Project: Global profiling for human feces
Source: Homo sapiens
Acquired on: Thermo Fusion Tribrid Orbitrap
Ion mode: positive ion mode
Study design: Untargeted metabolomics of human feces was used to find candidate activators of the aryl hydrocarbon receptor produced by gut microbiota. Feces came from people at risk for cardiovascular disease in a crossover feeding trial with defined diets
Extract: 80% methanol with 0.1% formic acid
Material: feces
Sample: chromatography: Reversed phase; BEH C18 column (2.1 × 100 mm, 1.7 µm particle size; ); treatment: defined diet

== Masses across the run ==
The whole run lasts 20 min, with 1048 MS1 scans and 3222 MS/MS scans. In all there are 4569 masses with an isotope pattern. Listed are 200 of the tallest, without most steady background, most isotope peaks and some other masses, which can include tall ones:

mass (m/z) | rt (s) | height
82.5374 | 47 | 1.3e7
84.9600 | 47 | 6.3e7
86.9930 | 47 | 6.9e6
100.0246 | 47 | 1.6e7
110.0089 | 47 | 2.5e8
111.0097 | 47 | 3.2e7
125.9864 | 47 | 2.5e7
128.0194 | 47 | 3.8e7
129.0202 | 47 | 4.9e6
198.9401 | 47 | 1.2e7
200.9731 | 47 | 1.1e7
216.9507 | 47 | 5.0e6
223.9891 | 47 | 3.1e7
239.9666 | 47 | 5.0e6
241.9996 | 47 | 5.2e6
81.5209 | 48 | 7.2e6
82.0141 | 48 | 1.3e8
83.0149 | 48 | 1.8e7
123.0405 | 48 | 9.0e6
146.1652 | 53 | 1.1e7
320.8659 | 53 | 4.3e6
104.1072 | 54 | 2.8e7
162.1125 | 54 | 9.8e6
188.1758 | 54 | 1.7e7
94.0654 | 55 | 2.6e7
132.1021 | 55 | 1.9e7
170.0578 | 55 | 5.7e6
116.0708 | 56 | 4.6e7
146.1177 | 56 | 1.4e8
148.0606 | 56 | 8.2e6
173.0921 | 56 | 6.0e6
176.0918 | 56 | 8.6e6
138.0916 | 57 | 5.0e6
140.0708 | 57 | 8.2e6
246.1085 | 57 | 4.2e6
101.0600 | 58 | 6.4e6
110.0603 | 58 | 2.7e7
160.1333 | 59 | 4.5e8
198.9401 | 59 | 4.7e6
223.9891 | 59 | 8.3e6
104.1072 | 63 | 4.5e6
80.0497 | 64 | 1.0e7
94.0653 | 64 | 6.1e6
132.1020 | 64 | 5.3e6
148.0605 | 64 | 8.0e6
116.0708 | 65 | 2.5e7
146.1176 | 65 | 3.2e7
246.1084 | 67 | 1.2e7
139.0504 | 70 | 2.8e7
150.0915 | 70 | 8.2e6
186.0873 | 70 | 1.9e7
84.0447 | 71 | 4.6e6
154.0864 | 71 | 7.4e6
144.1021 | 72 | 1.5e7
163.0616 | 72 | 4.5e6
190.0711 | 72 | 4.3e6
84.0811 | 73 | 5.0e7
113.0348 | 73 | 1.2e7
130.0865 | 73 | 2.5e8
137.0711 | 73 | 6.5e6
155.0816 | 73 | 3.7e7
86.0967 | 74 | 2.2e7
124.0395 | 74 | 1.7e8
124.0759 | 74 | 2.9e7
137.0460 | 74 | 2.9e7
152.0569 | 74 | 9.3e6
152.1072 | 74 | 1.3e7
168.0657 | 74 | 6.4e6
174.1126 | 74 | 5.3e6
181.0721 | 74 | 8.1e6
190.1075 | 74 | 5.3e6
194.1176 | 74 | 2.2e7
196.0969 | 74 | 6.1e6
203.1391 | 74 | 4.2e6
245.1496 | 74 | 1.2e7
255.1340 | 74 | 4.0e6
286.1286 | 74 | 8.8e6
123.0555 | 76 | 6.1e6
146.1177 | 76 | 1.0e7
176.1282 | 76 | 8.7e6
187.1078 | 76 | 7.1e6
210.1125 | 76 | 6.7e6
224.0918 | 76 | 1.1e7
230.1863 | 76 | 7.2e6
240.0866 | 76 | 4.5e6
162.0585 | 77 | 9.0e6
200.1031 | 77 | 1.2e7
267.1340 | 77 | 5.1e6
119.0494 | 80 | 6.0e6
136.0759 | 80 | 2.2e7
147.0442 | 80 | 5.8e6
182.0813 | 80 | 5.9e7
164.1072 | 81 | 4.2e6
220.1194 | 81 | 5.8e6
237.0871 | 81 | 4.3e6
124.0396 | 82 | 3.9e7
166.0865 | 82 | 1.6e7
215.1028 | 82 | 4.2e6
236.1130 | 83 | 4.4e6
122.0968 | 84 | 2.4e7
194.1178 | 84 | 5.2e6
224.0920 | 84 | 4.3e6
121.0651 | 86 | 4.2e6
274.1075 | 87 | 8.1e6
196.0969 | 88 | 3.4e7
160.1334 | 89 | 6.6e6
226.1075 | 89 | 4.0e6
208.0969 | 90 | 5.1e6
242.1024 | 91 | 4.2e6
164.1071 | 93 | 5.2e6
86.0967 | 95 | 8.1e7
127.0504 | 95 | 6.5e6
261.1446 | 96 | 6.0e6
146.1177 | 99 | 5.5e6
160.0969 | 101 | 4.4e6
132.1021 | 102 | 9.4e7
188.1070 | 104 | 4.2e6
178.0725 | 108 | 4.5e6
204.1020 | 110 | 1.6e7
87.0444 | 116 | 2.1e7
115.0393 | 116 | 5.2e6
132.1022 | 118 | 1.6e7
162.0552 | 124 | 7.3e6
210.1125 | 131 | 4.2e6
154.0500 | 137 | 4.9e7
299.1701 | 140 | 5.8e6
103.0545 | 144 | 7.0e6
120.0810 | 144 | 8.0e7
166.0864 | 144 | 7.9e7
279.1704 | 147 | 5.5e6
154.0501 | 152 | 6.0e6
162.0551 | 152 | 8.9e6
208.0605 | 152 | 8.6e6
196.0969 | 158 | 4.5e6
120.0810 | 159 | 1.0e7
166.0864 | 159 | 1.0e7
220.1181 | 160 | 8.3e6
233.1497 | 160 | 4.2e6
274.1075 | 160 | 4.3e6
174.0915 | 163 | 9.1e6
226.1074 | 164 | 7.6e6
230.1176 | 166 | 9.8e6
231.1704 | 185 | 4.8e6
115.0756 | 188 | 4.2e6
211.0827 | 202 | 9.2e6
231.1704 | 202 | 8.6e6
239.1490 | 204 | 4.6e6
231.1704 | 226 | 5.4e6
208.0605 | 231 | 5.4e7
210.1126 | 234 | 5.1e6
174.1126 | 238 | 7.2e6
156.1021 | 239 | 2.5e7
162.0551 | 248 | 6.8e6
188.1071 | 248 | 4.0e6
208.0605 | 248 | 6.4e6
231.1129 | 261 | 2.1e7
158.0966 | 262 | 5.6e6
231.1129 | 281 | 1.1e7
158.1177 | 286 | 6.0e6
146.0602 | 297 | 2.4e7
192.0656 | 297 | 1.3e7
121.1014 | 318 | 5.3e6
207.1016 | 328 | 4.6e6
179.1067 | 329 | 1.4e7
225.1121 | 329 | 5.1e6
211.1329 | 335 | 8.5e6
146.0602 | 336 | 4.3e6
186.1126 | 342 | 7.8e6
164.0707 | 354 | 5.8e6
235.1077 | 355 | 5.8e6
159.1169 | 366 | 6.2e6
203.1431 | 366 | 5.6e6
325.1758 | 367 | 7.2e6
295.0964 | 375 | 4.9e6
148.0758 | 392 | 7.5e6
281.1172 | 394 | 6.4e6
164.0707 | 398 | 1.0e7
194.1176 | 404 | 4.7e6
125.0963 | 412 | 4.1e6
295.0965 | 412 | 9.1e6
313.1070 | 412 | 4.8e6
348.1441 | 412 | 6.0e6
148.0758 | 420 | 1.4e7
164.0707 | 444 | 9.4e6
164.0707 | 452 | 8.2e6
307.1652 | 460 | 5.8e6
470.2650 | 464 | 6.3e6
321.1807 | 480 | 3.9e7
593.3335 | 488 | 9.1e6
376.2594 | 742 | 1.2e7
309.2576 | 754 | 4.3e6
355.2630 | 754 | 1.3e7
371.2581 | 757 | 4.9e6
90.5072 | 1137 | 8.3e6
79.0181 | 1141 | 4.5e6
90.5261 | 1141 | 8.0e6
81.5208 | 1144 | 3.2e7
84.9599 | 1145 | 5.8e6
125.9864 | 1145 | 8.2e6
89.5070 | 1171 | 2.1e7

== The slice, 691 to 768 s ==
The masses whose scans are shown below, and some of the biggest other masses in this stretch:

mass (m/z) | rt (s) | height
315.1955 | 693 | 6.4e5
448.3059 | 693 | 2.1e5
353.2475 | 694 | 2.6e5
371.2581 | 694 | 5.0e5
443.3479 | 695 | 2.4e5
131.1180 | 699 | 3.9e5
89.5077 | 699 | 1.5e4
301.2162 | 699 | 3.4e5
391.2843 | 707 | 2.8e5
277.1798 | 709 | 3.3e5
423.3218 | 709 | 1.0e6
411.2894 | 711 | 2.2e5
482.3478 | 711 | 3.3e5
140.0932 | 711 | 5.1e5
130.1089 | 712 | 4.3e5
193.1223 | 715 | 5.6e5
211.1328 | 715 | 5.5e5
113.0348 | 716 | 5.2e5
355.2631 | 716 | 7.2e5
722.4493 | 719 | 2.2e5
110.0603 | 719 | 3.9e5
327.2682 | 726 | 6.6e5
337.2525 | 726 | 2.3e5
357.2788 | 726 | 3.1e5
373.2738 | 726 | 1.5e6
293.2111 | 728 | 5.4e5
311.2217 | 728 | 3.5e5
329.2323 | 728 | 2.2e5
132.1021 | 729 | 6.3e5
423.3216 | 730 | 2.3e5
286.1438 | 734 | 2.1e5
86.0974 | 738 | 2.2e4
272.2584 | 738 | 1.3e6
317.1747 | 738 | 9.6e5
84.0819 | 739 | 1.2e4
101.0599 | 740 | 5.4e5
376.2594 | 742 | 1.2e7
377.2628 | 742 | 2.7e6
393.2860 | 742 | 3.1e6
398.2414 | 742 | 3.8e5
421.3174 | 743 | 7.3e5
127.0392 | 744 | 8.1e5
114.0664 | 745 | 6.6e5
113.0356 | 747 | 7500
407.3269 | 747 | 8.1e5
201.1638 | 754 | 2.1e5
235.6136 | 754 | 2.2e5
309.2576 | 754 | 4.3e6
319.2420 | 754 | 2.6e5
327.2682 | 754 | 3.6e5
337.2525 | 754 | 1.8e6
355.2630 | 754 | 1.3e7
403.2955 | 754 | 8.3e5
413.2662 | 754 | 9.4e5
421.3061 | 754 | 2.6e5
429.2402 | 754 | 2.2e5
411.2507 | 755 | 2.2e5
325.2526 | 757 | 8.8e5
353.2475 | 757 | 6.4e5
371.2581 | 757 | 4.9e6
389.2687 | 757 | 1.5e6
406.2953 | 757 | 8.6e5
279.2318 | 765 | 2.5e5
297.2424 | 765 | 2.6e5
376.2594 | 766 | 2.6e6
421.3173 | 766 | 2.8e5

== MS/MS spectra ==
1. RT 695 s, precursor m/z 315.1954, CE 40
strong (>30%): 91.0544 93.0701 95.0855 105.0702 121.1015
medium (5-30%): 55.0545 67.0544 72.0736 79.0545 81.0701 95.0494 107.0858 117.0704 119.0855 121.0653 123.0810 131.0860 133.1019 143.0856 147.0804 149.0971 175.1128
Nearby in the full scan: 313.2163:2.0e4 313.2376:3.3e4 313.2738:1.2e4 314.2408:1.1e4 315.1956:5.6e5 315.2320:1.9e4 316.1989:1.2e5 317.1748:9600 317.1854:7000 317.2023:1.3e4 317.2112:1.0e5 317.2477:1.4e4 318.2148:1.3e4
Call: Composition C20H27O3+; not identified further.
Ranked candidates for C20H26O3 [M+H]+: 4-Oxoretinoic acid, CC(C=CC1=C(C)C(=O)CCC1(C)C)=CC=CC(C)=CC(=O)O 0.20; not listed 0.80
Assigned peaks: 55.0545: C4H7+; 67.0544: C5H7+; 79.0545: C6H7+; 81.0701: C6H9+; 91.0544: C7H7+; 93.0701: C7H9+; 95.0494: C6H7O+; 95.0855: C7H11+; 105.0702: C8H9+; 107.0858: C8H11+; 117.0704: C9H9+; 119.0855: C9H11+; 121.0653: C8H9O+; 121.1015: C9H13+; 123.0810: C8H11O+; 131.0860: C10H11+; 133.1019: C10H13+; 143.0856: C11H11+; 147.0804: C10H11O+; 149.0971: C10H13O+; 175.1128: C12H15O+

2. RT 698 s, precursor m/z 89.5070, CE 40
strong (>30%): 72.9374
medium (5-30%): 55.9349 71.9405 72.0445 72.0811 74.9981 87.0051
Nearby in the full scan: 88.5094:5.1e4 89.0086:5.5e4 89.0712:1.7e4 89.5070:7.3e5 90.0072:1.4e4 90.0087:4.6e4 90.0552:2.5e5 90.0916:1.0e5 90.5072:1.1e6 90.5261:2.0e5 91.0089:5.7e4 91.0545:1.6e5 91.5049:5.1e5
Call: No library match. No formula scored well.

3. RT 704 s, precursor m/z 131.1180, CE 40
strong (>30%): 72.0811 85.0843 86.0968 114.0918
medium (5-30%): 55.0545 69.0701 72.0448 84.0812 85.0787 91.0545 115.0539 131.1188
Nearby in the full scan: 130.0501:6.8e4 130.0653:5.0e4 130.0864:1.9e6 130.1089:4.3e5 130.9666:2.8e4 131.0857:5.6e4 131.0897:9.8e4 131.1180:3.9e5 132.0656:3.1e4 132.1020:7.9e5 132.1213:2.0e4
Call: Likely formula C6H14N2O ([M+H]+, ion C6H15N2O+). This scan alone may not settle the call.
Ranked candidates for C6H14N2O [M+H]+: N-acetylputrescine, CC(=O)NCCCCN 0.11; N-(5-aminopentyl)formamide, NCCCCCNC=O 0.03; not listed 0.86
Assigned peaks: 55.0545: C4H7+; 69.0701: C5H9+; 72.0448: C3H6NO+; 72.0811: C4H10N+; 84.0812: C5H10N+; 86.0968: C5H12N+; 114.0918: C6H12NO+; 131.1188: precursor

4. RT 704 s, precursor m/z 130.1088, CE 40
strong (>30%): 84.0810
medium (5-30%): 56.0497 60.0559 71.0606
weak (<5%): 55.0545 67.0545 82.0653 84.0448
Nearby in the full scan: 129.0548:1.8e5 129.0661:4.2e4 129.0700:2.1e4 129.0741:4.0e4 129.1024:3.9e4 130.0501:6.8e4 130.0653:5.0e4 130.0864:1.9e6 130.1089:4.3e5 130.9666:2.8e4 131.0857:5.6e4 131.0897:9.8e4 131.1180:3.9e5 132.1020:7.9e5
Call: Likely formula C4H11N5 ([M+H]+, ion C4H12N5+). Some main peaks are unassigned, so the spectrum may be mixed. The spectrum may be mixed.

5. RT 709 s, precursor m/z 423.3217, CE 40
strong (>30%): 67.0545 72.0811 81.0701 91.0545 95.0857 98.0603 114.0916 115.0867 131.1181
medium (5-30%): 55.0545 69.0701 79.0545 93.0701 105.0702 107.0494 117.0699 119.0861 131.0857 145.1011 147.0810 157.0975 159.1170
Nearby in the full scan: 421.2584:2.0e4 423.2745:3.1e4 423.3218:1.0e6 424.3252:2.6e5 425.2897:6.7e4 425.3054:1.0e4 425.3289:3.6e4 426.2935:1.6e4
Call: Ion formula probably C24H43N2O4+.
Assigned peaks: 55.0545: C4H7+; 67.0545: C5H7+; 69.0701: C5H9+; 72.0811: C4H10N+; 79.0545: C6H7+; 81.0701: C6H9+; 91.0545: C7H7+; 93.0701: C7H9+; 95.0857: C7H11+; 98.0603: C5H8NO+; 105.0702: C8H9+; 107.0494: C7H7O+; 114.0916: C6H12NO+; 115.0867: C5H11N2O+; 117.0699: C9H9+; 119.0861: C9H11+; 131.0857: C10H11+; 131.1181: C6H15N2O+; 145.1011: C11H13+; 147.0810: C10H11O+; 157.0975: C7H13N2O2+; 159.1170: C12H15+

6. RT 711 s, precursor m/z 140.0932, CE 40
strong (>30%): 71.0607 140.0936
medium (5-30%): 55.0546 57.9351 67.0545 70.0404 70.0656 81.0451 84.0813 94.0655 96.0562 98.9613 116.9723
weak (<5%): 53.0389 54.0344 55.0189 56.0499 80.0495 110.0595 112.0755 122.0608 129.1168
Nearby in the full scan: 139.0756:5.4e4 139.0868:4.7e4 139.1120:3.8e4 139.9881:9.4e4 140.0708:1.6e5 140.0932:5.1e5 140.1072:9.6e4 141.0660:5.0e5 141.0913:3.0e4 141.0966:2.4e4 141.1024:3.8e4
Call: [M+H]+ of C5H9N5; a weak lead is 2-N,2-N-dimethyl-1,3,5-triazine-2,4-diamine, CN(C)c1ncnc(N)n1 or something close to it.
Ranked candidates for C5H9N5 [M+H]+: 2-N,2-N-dimethyl-1,3,5-triazine-2,4-diamine, CN(C)c1ncnc(N)n1 0.38; not listed 0.62
Assigned peaks: 54.0344: C3H4N+; 56.0499: C3H6N+; 71.0607: C3H7N2+; 81.0451: C4H5N2+; 96.0562: C4H6N3+; 140.0936: precursor

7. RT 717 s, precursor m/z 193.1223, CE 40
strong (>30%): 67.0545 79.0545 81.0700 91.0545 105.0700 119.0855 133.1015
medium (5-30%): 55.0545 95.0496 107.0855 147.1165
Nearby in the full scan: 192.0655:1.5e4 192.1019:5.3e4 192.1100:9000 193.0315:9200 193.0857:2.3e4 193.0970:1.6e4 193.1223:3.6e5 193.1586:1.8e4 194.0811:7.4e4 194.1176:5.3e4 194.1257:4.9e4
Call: Composition C12H17O2+; not identified further.
Assigned peaks: 55.0545: C4H7+; 67.0545: C5H7+; 79.0545: C6H7+; 81.0700: C6H9+; 91.0545: C7H7+; 95.0496: C6H7O+; 105.0700: C8H9+; 107.0855: C8H11+; 119.0855: C9H11+; 133.1015: C10H13+; 147.1165: C11H15+

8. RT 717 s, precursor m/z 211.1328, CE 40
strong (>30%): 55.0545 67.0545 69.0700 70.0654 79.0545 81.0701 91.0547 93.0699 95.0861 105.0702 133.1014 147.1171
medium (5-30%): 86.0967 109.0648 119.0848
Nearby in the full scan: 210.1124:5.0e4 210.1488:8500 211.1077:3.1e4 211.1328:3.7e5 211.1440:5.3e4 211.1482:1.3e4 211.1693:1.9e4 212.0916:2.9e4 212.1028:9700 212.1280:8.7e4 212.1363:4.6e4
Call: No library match. No formula scored well. Precursor loses CH2O2 + H2O to 147.1171.

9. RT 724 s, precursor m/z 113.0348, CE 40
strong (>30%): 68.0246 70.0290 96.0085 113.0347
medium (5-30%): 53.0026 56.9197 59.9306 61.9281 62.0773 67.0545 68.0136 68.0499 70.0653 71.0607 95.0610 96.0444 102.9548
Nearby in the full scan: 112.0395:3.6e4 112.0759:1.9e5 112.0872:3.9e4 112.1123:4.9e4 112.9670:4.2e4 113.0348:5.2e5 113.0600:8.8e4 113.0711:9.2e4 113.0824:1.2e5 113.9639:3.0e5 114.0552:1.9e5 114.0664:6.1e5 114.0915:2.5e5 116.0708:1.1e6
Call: Tentatively Uracil, O=c1cc[nH]c(=O)[nH]1 (C4H4N2O2, [M+H]+).
Ranked candidates for C4H4N2O2 [M+H]+: Uracil, O=c1cc[nH]c(=O)[nH]1 0.51; 4-iminooxazin-3-one, N=c1cco[nH]c1=O 0.06; not listed 0.43
Assigned peaks: 53.0026: C3HO+; 68.0136: C3H2NO+; 70.0290: C3H4NO+; 96.0085: C4H2NO2+; 113.0347: precursor

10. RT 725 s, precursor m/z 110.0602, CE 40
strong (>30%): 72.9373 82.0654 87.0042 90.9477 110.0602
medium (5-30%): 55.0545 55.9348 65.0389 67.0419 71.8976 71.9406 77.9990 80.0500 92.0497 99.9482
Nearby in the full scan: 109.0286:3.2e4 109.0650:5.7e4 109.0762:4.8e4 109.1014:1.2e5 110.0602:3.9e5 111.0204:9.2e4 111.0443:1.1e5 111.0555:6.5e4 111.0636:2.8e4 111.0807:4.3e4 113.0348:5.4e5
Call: Ion formula probably C6H8NO+. Some main peaks are unassigned, so the spectrum may be mixed.

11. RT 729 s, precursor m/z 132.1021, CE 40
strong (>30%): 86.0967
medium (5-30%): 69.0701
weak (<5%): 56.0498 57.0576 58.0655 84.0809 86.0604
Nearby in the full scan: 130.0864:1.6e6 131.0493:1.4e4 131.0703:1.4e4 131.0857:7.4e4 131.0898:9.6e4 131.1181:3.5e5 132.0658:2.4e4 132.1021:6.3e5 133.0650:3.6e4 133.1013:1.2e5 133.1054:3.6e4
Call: [M+H]+ of C6H13NO2; a weak lead is Isoleucine, CCC(C)C(N)C(=O)O or something close to it. Likely class: Carboxylic acids and derivatives.
Ranked candidates for C6H13NO2 [M+H]+: Isoleucine, CCC(C)C(N)C(=O)O 0.26; Leucine, CC(C)CC(N)C(=O)O 0.09; Norleucine, CCCCC(N)C(=O)O 0.03; not listed 0.62
Assigned peaks: 69.0701: C5H9+; 86.0967: C5H12N+

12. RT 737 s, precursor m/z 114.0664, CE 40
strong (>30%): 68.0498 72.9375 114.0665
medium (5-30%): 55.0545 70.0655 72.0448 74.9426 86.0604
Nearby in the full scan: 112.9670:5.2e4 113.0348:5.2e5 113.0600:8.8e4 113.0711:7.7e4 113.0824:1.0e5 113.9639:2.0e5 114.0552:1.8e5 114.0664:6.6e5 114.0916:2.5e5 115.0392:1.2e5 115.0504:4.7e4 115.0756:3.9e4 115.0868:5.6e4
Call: Likely formula C4H7N3O ([M+H]+, ion C4H8N3O+). The spectrum may be mixed.

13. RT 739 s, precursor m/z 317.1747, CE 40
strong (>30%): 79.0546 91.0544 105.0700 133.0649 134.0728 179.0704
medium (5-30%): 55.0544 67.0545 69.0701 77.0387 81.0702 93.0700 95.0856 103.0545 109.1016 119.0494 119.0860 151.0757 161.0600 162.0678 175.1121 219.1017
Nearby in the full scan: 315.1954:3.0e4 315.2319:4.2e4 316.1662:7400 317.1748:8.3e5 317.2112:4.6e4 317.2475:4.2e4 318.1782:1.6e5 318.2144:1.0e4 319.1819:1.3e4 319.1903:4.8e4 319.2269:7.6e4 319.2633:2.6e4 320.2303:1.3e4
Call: Composition C19H25O4+; not identified further.
Assigned peaks: 55.0544: C4H7+; 67.0545: C5H7+; 69.0701: C5H9+; 77.0387: C6H5+; 79.0546: C6H7+; 81.0702: C6H9+; 91.0544: C7H7+; 93.0700: C7H9+; 95.0856: C7H11+; 103.0545: C8H7+; 105.0700: C8H9+; 109.1016: C8H13+; 119.0494: C8H7O+; 119.0860: C9H11+; 133.0649: C9H9O+; 134.0728: C9H10O+•; 151.0757: C9H11O2+; 161.0600: C10H9O2+; 162.0678: C10H10O2+•; 175.1121: C12H15O+; 179.0704: C10H11O3+; 219.1017: C13H15O3+

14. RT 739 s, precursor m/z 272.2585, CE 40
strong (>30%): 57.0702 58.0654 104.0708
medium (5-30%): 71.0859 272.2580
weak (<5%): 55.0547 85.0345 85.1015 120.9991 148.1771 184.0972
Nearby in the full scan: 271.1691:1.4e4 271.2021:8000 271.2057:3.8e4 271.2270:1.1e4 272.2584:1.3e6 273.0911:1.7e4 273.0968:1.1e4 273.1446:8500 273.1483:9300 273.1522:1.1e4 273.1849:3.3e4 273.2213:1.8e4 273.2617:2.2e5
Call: [M+H]+ of C16H33NO2; probably 2-(Dodecyldimethylammonio)acetate, CCCCCCCCCCCC[N+](C)(C)CC(=O)[O-] or a near isomer. Likely class: Carboxylic acids and derivatives.
Assigned peaks: 57.0702: C4H9+; 58.0654: C3H8N+; 71.0859: C5H11+; 104.0708: C4H10NO2+; 272.2580: precursor

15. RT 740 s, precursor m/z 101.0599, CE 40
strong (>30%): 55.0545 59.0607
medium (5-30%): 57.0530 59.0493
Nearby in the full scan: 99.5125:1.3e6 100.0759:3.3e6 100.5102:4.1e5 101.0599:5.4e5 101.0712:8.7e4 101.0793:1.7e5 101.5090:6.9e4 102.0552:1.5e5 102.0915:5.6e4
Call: Likely formula C5H8O2 ([M+H]+, ion C5H9O2+).
Ranked candidates for C5H8O2 [M+H]+: 5-valerolactone, O=C1CCCCO1 0.16; 3,3-Dimethylacrylic acid, CC(C)=CC(=O)O 0.06; 4-pentenoic acid, C=CCCC(=O)O 0.05; Tiglic acid, CC=C(C)C(=O)O 0.05; Gamma-Valerolactone, CC1CCC(=O)O1 0.03; not listed 0.65
Assigned peaks: 55.0545: C4H7+; 59.0493: C3H7O+

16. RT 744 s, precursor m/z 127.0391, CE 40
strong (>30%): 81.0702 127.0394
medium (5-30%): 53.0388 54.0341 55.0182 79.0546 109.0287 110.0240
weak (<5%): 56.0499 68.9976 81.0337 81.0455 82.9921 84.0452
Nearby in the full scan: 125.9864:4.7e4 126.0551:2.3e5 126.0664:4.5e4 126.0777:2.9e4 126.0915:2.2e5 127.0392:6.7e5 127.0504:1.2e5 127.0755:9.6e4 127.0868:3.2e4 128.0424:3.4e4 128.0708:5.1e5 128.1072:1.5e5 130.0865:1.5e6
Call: Composition C6H7O3+; not identified further.

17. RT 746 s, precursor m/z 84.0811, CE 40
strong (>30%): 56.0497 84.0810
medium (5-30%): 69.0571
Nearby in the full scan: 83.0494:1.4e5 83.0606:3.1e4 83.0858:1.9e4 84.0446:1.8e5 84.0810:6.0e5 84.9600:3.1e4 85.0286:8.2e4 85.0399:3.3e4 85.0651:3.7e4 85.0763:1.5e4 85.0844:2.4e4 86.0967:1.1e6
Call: Likely formula C5H9N ([M+H]+, ion C5H10N+).
Assigned peaks: 56.0497: C3H6N+; 84.0810: precursor

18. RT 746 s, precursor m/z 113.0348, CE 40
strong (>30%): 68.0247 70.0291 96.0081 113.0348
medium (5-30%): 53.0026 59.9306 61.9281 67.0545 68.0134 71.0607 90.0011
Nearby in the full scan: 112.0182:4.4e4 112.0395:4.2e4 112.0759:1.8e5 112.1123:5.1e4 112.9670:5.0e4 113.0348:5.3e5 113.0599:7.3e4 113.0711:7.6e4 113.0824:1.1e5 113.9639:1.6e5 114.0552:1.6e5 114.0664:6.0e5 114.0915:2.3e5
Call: Tentatively Uracil, O=c1cc[nH]c(=O)[nH]1 (C4H4N2O2, [M+H]+).
Ranked candidates for C4H4N2O2 [M+H]+: Uracil, O=c1cc[nH]c(=O)[nH]1 0.52; 4-iminooxazin-3-one, N=c1cco[nH]c1=O 0.06; not listed 0.42
Assigned peaks: 53.0026: C3HO+; 68.0134: C3H2NO+; 70.0291: C3H4NO+; 96.0081: C4H2NO2+; 113.0348: precursor

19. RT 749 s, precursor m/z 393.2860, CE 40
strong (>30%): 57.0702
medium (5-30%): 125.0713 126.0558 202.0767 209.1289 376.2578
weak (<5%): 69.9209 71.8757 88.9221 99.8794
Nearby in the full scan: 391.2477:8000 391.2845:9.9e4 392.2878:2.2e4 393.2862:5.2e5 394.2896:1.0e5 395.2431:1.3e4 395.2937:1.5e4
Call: Tentatively CC(C)(C)C(=O)Nc1cc(NC(=O)C(C)(C)C)cc(NC(=O)C(C)(C)C)c1 (C21H33N3O3, [M+NH4]+). This scan alone may not settle the call.
Ranked candidates for C21H33N3O3 [M+NH4]+: CC(C)(C)C(=O)Nc1cc(NC(=O)C(C)(C)C)cc(NC(=O)C(C)(C)C)c1 0.66; CC(C)(C)C(=O)Nc1cccc(NC(=O)C(C)(C)C)c1NC(=O)C(C)(C)C 0.03; not listed 0.31
Assigned peaks: 57.0702: C4H9+; 125.0713: C6H9N2O+; 126.0558: C6H8NO2+; 209.1289: C11H17N2O2+

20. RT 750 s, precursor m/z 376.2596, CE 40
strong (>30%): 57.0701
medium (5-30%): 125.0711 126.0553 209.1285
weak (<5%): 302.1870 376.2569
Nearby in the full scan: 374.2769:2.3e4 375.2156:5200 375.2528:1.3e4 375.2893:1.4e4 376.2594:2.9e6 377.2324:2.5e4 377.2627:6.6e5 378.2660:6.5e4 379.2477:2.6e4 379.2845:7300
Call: Comes out with scan 19, and together they fit one molecule, C21H33N3O3, as [M+NH4]+ there and [M+H]+ here. Tentatively CC(C)(C)C(=O)Nc1cc(NC(=O)C(C)(C)C)cc(NC(=O)C(C)(C)C)c1 (C21H33N3O3, [M+H]+).
Ranked candidates for C21H33N3O3 [M+H]+: CC(C)(C)C(=O)Nc1cc(NC(=O)C(C)(C)C)cc(NC(=O)C(C)(C)C)c1 0.66; CC(C)CC(=O)Nc1cc(NC(=O)C(C)(C)C)cc(NC(=O)C(C)(C)C)c1 0.07; CC(C)(C)C(=O)Nc1cccc(NC(=O)C(C)(C)C)c1NC(=O)C(C)(C)C 0.03; CC(C)(C)C(=O)Nc1ccc(NC(=O)C(C)(C)C)c(NC(=O)C(C)(C)C)c1 0.03; not listed 0.21
Assigned peaks: 57.0701: C4H9+; 125.0711: C6H9N2O+; 126.0553: C6H8NO2+; 209.1285: C11H17N2O2+; 376.2569: precursor

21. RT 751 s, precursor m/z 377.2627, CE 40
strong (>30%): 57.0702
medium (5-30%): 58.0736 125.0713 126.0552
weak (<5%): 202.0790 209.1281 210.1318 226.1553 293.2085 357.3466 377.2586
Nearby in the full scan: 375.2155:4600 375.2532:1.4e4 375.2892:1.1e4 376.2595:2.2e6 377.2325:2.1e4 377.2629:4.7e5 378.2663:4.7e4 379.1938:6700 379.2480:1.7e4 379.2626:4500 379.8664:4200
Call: Tentatively CC(C)(C)C(=O)Nc1cc(NC(=O)C(C)(C)C)cc(NC(=O)C(C)(C)C)c1 (C21H33N3O3, [M+H]+). The selected precursor is its M+1 isotope peak.

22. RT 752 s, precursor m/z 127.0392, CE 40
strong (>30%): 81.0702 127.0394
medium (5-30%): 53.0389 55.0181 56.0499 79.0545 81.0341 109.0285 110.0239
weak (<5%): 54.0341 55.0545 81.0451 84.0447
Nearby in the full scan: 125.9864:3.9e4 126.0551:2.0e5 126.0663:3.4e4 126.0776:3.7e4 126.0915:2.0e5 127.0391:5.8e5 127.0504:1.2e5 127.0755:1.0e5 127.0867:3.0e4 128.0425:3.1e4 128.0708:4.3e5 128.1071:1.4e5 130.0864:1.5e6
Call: Composition C6H7O3+; not identified further.

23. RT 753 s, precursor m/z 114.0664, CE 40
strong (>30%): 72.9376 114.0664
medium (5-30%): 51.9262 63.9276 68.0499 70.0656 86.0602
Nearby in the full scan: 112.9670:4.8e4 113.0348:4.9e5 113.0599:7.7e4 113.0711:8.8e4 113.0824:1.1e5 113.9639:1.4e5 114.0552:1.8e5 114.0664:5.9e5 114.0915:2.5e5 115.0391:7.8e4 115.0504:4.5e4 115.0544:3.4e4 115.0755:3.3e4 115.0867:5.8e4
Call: Likely formula C4H7N3O ([M+H]+, ion C4H8N3O+). The spectrum may be mixed.

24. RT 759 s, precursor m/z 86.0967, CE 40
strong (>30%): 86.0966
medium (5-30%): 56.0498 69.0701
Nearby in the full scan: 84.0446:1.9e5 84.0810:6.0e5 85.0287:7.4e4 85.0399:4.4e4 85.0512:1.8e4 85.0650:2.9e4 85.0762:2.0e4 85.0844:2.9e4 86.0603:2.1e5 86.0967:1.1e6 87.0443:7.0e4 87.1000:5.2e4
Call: Likely formula C5H11N ([M+H]+, ion C5H12N+).
Ranked candidates for C5H11N [M+H]+: Piperidine, C1CCNCC1 0.16; Cyclopentylamine, NC1CCCC1 0.05; not listed 0.79
Assigned peaks: 56.0498: C3H6N+; 69.0701: C5H9+; 86.0966: precursor

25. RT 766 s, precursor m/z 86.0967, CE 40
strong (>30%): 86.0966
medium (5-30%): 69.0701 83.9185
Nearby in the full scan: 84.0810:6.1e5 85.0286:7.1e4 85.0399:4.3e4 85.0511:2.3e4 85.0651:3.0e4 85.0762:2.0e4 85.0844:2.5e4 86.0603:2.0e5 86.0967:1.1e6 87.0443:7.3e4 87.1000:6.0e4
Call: Composition C5H12N+; not identified further. This scan alone may not settle the call.
Assigned peaks: 69.0701: C5H9+; 86.0966: precursor

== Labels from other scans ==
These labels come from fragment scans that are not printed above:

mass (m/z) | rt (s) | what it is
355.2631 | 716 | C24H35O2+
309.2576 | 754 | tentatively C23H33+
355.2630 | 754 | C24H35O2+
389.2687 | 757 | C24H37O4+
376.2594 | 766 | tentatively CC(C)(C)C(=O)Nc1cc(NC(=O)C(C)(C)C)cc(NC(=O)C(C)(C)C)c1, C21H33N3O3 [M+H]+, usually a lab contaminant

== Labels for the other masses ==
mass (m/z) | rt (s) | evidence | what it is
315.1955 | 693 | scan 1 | C20H27O3+
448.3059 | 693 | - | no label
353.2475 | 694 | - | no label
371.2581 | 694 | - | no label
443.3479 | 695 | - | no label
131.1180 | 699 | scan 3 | probably C6H14N2O [M+H]+
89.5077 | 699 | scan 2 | no label
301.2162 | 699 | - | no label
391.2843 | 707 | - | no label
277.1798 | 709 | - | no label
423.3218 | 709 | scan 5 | tentatively C24H43N2O4+
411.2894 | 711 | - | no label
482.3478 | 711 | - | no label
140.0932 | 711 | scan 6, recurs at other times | tentatively 2-N,2-N-dimethyl-1,3,5-triazine-2,4-diamine or an isomer, C5H9N5 [M+H]+ (perhaps background, or a peak's tail)
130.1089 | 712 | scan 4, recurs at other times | probably C4H11N5 [M+H]+ (the spectrum may be mixed) (perhaps background, or a peak's tail)
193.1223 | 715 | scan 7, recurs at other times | C12H17O2+ (perhaps background, or a peak's tail)
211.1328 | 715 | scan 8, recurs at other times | no label (perhaps background, or a peak's tail)
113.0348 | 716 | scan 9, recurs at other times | tentatively Uracil, C4H4N2O2 [M+H]+ (perhaps background, or a peak's tail)
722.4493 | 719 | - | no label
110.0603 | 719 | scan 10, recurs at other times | tentatively C6H8NO+ (the spectrum may be mixed) (perhaps background, or a peak's tail)
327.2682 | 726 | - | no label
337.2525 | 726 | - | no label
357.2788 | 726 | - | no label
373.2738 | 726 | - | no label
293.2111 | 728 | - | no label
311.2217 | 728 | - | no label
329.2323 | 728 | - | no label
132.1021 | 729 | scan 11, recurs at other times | tentatively Isoleucine or an isomer, C6H13NO2 [M+H]+ (perhaps background, or a peak's tail)
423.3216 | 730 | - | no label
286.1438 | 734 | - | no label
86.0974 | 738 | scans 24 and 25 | probably C5H11N [M+H]+
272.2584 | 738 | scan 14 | likely 2-(Dodecyldimethylammonio)acetate or an isomer, C16H33NO2 [M+H]+, usually a lab contaminant
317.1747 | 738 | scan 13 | C19H25O4+
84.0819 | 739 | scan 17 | probably C5H9N [M+H]+
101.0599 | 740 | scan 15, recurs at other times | probably C5H8O2 [M+H]+ (perhaps background, or a peak's tail)
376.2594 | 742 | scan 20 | tentatively CC(C)(C)C(=O)Nc1cc(NC(=O)C(C)(C)C)cc(NC(=O)C(C)(C)C)c1, C21H33N3O3 [M+H]+, usually a lab contaminant
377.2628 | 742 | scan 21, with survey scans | probably an isotope peak of 376.2594
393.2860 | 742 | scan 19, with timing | probably [M+NH4]+ of the molecule that gives 376.2594 (C21H33N3O3), usually a lab contaminant
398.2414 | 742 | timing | probably [M+Na]+ of the molecule that gives 376.2594 (C21H33N3O3), usually a lab contaminant
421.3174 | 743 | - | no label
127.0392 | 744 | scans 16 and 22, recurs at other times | probably C6H7O3+ (perhaps background, or a peak's tail)
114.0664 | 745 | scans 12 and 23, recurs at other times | probably C4H7N3O [M+H]+ (the spectrum may be mixed) (perhaps background, or a peak's tail)
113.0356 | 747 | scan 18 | tentatively Uracil, C4H4N2O2 [M+H]+
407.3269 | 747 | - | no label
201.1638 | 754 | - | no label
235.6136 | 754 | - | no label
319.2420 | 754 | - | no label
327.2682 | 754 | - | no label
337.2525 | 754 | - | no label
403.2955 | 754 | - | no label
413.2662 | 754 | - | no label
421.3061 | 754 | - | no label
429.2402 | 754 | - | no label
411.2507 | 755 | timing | probably [M+Na]+ of the molecule that gives 389.2687 (C24H36O4)
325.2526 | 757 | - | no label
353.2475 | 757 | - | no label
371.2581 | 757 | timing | probably [M+H-H2O]+ of the molecule that gives 389.2687 (C24H36O4)
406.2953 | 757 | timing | probably [M+NH4]+ of the molecule that gives 389.2687 (C24H36O4)
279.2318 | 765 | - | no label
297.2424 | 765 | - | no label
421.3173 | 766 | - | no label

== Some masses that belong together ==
- At 742 s, 3 masses probably come from one molecule, tentatively CC(C)(C)C(=O)Nc1cc(NC(=O)C(C)(C)C)cc(NC(=O)C(C)(C)C)c1 (C21H33N3O3), usually a lab contaminant: 376.2594 [M+H]+, 398.2414 [M+Na]+ and 393.2860 [M+NH4]+.
- At 757 s, 4 masses probably come from one molecule, C24H36O4: 389.2687 [M+H]+, 411.2507 [M+Na]+, 406.2953 [M+NH4]+ and 371.2581 [M+H-H2O]+.